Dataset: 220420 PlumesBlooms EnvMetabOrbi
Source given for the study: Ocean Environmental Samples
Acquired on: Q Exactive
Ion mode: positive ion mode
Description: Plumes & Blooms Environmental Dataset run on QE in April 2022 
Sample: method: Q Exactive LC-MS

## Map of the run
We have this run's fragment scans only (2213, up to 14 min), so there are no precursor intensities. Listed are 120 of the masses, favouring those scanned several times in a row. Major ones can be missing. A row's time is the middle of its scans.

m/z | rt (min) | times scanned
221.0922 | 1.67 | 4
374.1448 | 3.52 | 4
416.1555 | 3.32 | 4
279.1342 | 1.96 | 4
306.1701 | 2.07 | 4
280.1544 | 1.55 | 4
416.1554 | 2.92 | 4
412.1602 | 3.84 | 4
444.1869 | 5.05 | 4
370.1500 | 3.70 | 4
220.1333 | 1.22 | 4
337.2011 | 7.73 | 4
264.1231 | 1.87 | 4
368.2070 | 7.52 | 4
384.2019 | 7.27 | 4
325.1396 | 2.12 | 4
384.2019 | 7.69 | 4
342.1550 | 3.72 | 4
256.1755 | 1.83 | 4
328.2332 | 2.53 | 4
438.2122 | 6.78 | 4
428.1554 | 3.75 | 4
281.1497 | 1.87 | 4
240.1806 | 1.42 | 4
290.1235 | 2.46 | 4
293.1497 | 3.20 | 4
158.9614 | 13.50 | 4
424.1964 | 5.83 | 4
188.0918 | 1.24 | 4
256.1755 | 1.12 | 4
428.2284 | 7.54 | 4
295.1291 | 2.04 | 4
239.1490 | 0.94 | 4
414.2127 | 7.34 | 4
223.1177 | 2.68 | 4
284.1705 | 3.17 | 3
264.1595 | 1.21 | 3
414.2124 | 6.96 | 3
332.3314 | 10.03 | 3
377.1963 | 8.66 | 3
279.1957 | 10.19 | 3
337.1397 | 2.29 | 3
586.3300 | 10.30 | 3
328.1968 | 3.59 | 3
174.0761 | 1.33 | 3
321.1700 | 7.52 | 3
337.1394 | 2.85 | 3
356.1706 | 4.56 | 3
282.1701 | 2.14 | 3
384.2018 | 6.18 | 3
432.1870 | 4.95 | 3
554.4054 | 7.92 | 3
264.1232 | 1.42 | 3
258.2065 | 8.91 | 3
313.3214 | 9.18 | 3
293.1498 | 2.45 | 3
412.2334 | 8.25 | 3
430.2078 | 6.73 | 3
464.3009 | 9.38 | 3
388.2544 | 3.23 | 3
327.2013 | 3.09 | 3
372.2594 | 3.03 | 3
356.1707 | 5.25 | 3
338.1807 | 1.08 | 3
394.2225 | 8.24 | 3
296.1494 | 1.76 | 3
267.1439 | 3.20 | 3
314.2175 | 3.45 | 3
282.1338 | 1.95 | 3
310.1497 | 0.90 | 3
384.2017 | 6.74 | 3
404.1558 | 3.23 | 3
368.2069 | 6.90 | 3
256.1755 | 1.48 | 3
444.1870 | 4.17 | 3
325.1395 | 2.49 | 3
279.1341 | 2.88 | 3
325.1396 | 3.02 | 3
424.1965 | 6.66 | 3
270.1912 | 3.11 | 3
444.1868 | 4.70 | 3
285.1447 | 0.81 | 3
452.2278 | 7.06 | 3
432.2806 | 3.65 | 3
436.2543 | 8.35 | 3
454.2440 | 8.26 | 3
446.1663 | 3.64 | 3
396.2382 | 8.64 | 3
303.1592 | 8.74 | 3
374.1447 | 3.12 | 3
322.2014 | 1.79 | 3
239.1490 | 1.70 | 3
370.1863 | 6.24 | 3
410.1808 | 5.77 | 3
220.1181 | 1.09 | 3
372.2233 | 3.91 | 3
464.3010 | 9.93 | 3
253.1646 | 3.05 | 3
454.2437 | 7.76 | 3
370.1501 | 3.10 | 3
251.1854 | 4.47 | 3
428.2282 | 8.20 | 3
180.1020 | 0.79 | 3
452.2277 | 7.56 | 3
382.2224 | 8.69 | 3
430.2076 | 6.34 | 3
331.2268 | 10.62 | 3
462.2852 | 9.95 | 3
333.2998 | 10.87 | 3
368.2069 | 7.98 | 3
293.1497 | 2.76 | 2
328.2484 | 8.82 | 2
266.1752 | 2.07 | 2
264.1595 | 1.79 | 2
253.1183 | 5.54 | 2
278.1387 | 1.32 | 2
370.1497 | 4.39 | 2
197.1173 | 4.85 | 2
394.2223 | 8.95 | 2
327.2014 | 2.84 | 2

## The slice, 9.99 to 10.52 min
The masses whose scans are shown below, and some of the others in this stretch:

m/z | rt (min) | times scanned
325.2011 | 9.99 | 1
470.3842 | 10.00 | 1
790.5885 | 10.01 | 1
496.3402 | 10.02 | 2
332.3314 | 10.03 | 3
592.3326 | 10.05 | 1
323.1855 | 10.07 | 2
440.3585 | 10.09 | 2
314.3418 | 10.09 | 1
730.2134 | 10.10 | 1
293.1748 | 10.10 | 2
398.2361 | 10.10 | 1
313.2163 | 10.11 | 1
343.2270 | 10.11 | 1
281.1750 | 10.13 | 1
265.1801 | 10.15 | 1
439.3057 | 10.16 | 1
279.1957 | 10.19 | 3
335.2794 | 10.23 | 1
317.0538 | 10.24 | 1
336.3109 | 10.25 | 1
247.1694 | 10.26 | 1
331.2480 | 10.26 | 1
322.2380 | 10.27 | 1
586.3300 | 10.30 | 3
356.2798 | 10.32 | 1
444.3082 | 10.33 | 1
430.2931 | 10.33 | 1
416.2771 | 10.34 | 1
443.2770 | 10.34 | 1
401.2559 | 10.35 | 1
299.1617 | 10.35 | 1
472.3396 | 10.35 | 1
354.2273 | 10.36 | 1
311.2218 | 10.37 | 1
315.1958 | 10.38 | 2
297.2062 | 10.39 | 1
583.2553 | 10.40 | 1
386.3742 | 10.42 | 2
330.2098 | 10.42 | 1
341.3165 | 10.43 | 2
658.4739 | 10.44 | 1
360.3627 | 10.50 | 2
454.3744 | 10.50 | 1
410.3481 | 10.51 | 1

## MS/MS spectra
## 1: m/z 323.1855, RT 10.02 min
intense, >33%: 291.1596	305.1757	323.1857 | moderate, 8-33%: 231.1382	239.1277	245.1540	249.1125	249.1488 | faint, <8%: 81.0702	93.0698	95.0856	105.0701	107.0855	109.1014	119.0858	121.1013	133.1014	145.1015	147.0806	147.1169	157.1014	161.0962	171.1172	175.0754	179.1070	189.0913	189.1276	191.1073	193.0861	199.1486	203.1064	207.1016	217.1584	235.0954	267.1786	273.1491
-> Fragments: 305.1757 C18H25O4+, 291.1596 C17H23O4+. C18H27O5+; most likely C18H26O5 as [M+H]+. No structure assigned. (p = 0.93)

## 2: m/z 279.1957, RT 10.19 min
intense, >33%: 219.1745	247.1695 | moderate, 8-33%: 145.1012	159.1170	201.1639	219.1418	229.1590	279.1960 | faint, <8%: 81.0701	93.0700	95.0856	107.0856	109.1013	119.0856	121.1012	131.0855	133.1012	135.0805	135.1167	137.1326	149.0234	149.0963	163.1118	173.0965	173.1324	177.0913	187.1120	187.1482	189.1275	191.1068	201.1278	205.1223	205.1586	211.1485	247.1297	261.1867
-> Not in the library, but it fragments like Methyl jasmonate (CCC=CCC1C(=O)CCC1CC(=O)OC) offset by +54.0470 = +C4H6. Formula C17H26O3, [M+H]+. Treat the relationship as a lead only.

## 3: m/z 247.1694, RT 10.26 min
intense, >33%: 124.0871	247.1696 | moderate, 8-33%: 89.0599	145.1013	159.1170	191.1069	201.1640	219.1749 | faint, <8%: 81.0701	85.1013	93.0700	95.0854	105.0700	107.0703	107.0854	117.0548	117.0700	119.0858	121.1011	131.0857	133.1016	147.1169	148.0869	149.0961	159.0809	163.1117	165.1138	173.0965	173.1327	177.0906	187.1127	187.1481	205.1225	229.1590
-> Neutral losses: CH2O2 to 201.1640. Assigned product ions: 219.1749 C15H23O+, 201.1640 C15H21+, 191.1069 C12H15O2+, 159.1170 C12H15+, 145.1013 C11H13+, 131.0857 C10H11+. Composition C16H23O2+; not identified further.

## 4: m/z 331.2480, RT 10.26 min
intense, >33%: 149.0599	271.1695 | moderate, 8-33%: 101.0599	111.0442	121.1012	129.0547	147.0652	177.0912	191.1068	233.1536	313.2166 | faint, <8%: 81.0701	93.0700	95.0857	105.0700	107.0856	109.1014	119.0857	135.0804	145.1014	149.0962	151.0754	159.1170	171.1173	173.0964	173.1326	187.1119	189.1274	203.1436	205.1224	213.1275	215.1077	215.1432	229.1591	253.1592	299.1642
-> Ion formula probably C18H35O5+. Some main peaks are unassigned, so the spectrum may be mixed.

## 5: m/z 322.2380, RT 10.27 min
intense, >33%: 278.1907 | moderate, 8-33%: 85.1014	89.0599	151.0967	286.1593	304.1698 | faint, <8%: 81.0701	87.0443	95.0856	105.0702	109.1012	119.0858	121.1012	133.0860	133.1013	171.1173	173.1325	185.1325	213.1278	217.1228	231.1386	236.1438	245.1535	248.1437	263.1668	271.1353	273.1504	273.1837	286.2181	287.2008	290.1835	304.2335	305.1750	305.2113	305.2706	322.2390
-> C19H32NO3+; most likely C19H28O3 as [M+NH4]+. No structure assigned. Some main peaks are unassigned, so the spectrum may be mixed.

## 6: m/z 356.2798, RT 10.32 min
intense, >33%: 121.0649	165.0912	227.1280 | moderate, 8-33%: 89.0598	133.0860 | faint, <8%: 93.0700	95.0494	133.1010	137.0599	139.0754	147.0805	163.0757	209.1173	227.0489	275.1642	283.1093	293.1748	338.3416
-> Tentatively CC(C)(C)CC(C)(C)c1ccc(OCCOCCOCCO)cc1 (C20H34O4, [M+NH4]+). (p = 0.62).
Candidates for C20H34O4 [M+NH4]+, with the chance of each:
CC(C)(C)CC(C)(C)c1ccc(OCCOCCOCCO)cc1 0.62
CCCCCC(C)(C)c1ccc(OCCOCCOCCO)cc1 0.06
none of these 0.32

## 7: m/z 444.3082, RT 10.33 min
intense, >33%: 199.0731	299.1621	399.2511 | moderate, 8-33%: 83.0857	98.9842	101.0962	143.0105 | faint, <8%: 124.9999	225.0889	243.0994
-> Neutral losses: C2H7N to 399.2511. Fragments: 399.2511 C18H40O7P+, 299.1621 C12H28O6P+, 199.0731 C6H16O5P+, 101.0962 C6H13O+. C20H47NO7P+; most likely C20H43O7P as [M+NH4]+. No structure assigned. (p = 0.85).
Candidates for C20H43O7P [M+NH4]+, with the chance of each:
CCCCCCOCCOP(=O)(OCCOCCCC)OCCOCCCC (in silico) 0.10
none of these 0.90

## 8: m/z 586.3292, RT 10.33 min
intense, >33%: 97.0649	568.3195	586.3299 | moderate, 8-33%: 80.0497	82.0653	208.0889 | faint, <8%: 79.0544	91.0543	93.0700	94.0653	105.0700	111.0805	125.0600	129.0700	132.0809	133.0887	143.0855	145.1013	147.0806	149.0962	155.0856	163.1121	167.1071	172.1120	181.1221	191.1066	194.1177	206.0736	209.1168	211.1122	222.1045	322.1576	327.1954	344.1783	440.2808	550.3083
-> Neutral losses: H2O to 568.3195. Small ions: 132.0809 C9H10N+, 129.0700 C10H9+, 97.0649 C6H9O+, 82.0653 C5H8N+, 80.0497 C5H6N+. Tentative formulas, best first: C33H49NO6P+ 0.85. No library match.

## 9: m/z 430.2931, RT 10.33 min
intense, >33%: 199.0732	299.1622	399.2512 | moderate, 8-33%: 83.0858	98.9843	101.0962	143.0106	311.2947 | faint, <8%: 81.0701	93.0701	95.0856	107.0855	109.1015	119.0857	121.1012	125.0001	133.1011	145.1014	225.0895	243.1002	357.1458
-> Neutral losses: CH5N to 399.2512. Ion formula probably C19H45NO7P+. (p = 0.55)

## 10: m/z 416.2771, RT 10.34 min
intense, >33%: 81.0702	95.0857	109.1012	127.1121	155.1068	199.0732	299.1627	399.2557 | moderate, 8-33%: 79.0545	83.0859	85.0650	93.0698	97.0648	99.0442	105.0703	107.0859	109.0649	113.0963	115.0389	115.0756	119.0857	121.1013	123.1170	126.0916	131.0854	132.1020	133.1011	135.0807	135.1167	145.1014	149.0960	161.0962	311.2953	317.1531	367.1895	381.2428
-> Small ions: 155.1068 C9H15O2+, 127.1121 C8H15O+, 109.1012 C8H13+, 95.0857 C7H11+, 81.0702 C6H9+. No confident formula. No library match.

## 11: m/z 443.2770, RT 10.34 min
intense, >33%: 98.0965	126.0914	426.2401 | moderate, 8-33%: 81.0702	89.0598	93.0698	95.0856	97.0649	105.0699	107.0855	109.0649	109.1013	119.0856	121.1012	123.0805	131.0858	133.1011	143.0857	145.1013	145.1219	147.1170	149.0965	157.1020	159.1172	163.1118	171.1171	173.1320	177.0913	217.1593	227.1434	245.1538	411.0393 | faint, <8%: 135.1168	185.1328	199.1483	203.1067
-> Composition C20H44O8P+; not identified further. A better scan would help confirm this.

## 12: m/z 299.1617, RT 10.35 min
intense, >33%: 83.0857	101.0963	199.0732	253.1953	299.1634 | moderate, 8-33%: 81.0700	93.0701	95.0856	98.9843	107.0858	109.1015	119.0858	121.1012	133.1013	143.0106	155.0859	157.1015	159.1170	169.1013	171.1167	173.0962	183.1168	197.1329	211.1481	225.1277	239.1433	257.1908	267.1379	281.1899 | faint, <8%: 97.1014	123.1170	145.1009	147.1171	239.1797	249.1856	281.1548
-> [M+H]+ of C12H27O6P; probably Bis(2-butoxyethyl) hydrogen phosphate, CCCCOCCOP(=O)(O)OCCOCCCC or a near isomer. (p = 0.80). Class: Organic phosphoric acids and derivatives.
Candidates for C12H27O6P [M+H]+, with the chance of each:
Bis(2-butoxyethyl) hydrogen phosphate, CCCCOCCOP(=O)(O)OCCOCCCC 0.30
none of these 0.70

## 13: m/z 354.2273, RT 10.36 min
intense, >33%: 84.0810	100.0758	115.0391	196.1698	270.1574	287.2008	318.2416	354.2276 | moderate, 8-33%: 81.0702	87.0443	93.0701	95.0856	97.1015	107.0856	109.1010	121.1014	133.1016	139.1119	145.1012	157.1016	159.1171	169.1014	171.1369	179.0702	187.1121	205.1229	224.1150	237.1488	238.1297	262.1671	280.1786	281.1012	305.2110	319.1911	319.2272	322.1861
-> Neutral losses: H2O + NH3 to 319.1911. Ion formula probably C19H32NO5+. A better scan would help confirm this. (p = 0.89)

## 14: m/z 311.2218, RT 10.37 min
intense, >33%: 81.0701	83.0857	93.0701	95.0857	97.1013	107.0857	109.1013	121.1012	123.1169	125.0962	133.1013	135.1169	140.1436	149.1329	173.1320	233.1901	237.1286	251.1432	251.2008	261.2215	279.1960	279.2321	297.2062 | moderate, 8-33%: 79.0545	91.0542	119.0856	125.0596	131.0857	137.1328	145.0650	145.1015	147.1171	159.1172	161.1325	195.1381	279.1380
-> Neutral losses: CH4O to 279.1960, C2H4O2 to 251.2008. Peaks explained: 297.2062 C17H29O4+, 279.1960 C17H27O3+, 251.2008 C16H27O2+, 109.1013 C8H13+, 95.0857 C7H11+, 81.0701 C6H9+. Composition C18H31O4+; not identified further. (p = 0.99)

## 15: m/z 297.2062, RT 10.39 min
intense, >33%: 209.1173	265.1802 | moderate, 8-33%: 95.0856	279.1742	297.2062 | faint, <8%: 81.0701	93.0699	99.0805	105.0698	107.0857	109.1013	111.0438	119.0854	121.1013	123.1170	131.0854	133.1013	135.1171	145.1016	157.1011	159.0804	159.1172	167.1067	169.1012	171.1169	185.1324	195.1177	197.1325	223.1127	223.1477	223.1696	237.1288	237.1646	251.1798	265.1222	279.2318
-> Neutral losses: CH4O to 265.1802. C17H29O4+; most likely C17H28O4 as [M+H]+. No structure assigned. (p = 0.70)

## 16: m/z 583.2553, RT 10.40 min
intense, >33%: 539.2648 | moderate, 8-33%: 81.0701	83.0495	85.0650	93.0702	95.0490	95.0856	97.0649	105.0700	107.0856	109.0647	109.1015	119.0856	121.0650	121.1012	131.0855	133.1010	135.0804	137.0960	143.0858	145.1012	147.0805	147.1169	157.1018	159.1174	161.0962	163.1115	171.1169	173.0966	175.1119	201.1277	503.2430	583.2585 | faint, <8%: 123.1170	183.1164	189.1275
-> Neutral losses: CO2 to 539.2648. Small ions: 133.1010 C10H13+, 107.0856 C8H11+, 95.0856 C7H11+, 93.0702 C7H9+, 81.0701 C6H9+. Tentative formulas, best first: C32H39O10+ 0.25. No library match.

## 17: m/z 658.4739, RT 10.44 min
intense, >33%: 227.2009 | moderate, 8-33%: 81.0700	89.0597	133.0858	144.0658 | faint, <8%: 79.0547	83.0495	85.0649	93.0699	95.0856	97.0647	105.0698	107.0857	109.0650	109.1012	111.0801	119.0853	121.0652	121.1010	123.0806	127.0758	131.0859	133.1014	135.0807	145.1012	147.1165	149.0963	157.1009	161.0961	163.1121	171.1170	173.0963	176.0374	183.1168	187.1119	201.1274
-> [M+NH4]+ of C32H64O12; probably CCCCCCCCCCCC(=O)OCCOCCOCCOCCOCCOCCOCCOCCOCCOCCO or a near isomer. (p = 0.70) Class: Fatty Acyls. A better scan would help confirm this.

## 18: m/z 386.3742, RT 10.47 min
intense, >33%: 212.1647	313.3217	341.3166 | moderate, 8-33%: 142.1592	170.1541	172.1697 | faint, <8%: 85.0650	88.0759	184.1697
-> Neutral losses: C2H7N to 341.3166. Ion formula probably C22H48N3O2+. (p = 0.85)

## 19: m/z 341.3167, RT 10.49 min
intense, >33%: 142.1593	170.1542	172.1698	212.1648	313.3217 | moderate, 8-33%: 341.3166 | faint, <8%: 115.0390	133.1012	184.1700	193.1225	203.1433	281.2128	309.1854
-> Neutral losses: CO to 313.3217. C20H41N2O2+; most likely C20H40N2O2 as [M+H]+. No structure assigned. (p = 0.78)

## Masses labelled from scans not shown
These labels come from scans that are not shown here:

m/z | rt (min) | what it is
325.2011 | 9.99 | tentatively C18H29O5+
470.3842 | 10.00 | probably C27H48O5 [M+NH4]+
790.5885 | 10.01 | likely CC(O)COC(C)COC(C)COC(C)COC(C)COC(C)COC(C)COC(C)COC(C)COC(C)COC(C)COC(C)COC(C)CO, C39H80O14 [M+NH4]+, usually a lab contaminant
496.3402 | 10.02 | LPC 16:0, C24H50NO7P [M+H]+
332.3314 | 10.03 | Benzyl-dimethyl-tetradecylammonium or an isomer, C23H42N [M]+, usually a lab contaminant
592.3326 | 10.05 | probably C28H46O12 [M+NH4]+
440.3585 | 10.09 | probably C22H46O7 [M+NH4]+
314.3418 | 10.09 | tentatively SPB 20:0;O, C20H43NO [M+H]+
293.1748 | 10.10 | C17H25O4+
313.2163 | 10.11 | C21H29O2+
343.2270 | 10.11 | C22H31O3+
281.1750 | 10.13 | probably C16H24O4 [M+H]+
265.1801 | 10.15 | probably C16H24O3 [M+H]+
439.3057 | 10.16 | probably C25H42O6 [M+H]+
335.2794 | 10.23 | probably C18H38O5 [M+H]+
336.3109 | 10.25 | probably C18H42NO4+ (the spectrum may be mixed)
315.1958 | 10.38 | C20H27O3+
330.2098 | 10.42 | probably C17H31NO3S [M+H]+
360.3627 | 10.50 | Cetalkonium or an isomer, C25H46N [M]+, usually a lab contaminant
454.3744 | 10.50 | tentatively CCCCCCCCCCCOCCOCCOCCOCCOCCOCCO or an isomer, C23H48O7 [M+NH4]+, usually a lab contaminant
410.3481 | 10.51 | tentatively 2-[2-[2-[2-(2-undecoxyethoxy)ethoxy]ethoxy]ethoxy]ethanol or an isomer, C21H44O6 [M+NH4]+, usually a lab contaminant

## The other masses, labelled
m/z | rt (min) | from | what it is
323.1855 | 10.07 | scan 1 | probably C18H26O5 [M+H]+
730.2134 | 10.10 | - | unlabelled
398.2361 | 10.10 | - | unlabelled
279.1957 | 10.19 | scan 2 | probably C17H26O3 [M+H]+
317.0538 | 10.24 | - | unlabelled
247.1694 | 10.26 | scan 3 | probably C16H23O2+
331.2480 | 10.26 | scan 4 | tentatively C18H35O5+ (the spectrum may be mixed)
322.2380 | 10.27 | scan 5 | probably C19H28O3 [M+NH4]+ (the spectrum may be mixed)
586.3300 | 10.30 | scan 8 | unlabelled
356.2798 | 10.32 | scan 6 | tentatively CC(C)(C)CC(C)(C)c1ccc(OCCOCCOCCO)cc1, C20H34O4 [M+NH4]+, usually a lab contaminant
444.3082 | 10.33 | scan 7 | probably C20H43O7P [M+NH4]+
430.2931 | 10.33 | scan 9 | tentatively C19H45NO7P+
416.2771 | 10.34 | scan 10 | unlabelled
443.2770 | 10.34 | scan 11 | probably C20H44O8P+
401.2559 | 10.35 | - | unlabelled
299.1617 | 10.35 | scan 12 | likely Bis(2-butoxyethyl) hydrogen phosphate or an isomer, C12H27O6P [M+H]+, usually a lab contaminant
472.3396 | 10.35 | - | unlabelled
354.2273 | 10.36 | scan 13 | tentatively C19H32NO5+
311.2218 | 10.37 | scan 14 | C18H31O4+
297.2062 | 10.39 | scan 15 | probably C17H28O4 [M+H]+
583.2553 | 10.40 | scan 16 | unlabelled
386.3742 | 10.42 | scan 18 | tentatively C22H48N3O2+
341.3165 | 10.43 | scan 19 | probably C20H40N2O2 [M+H]+
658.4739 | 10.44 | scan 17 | likely CCCCCCCCCCCC(=O)OCCOCCOCCOCCOCCOCCOCCOCCOCCOCCO or an isomer, C32H64O12 [M+NH4]+, usually a lab contaminant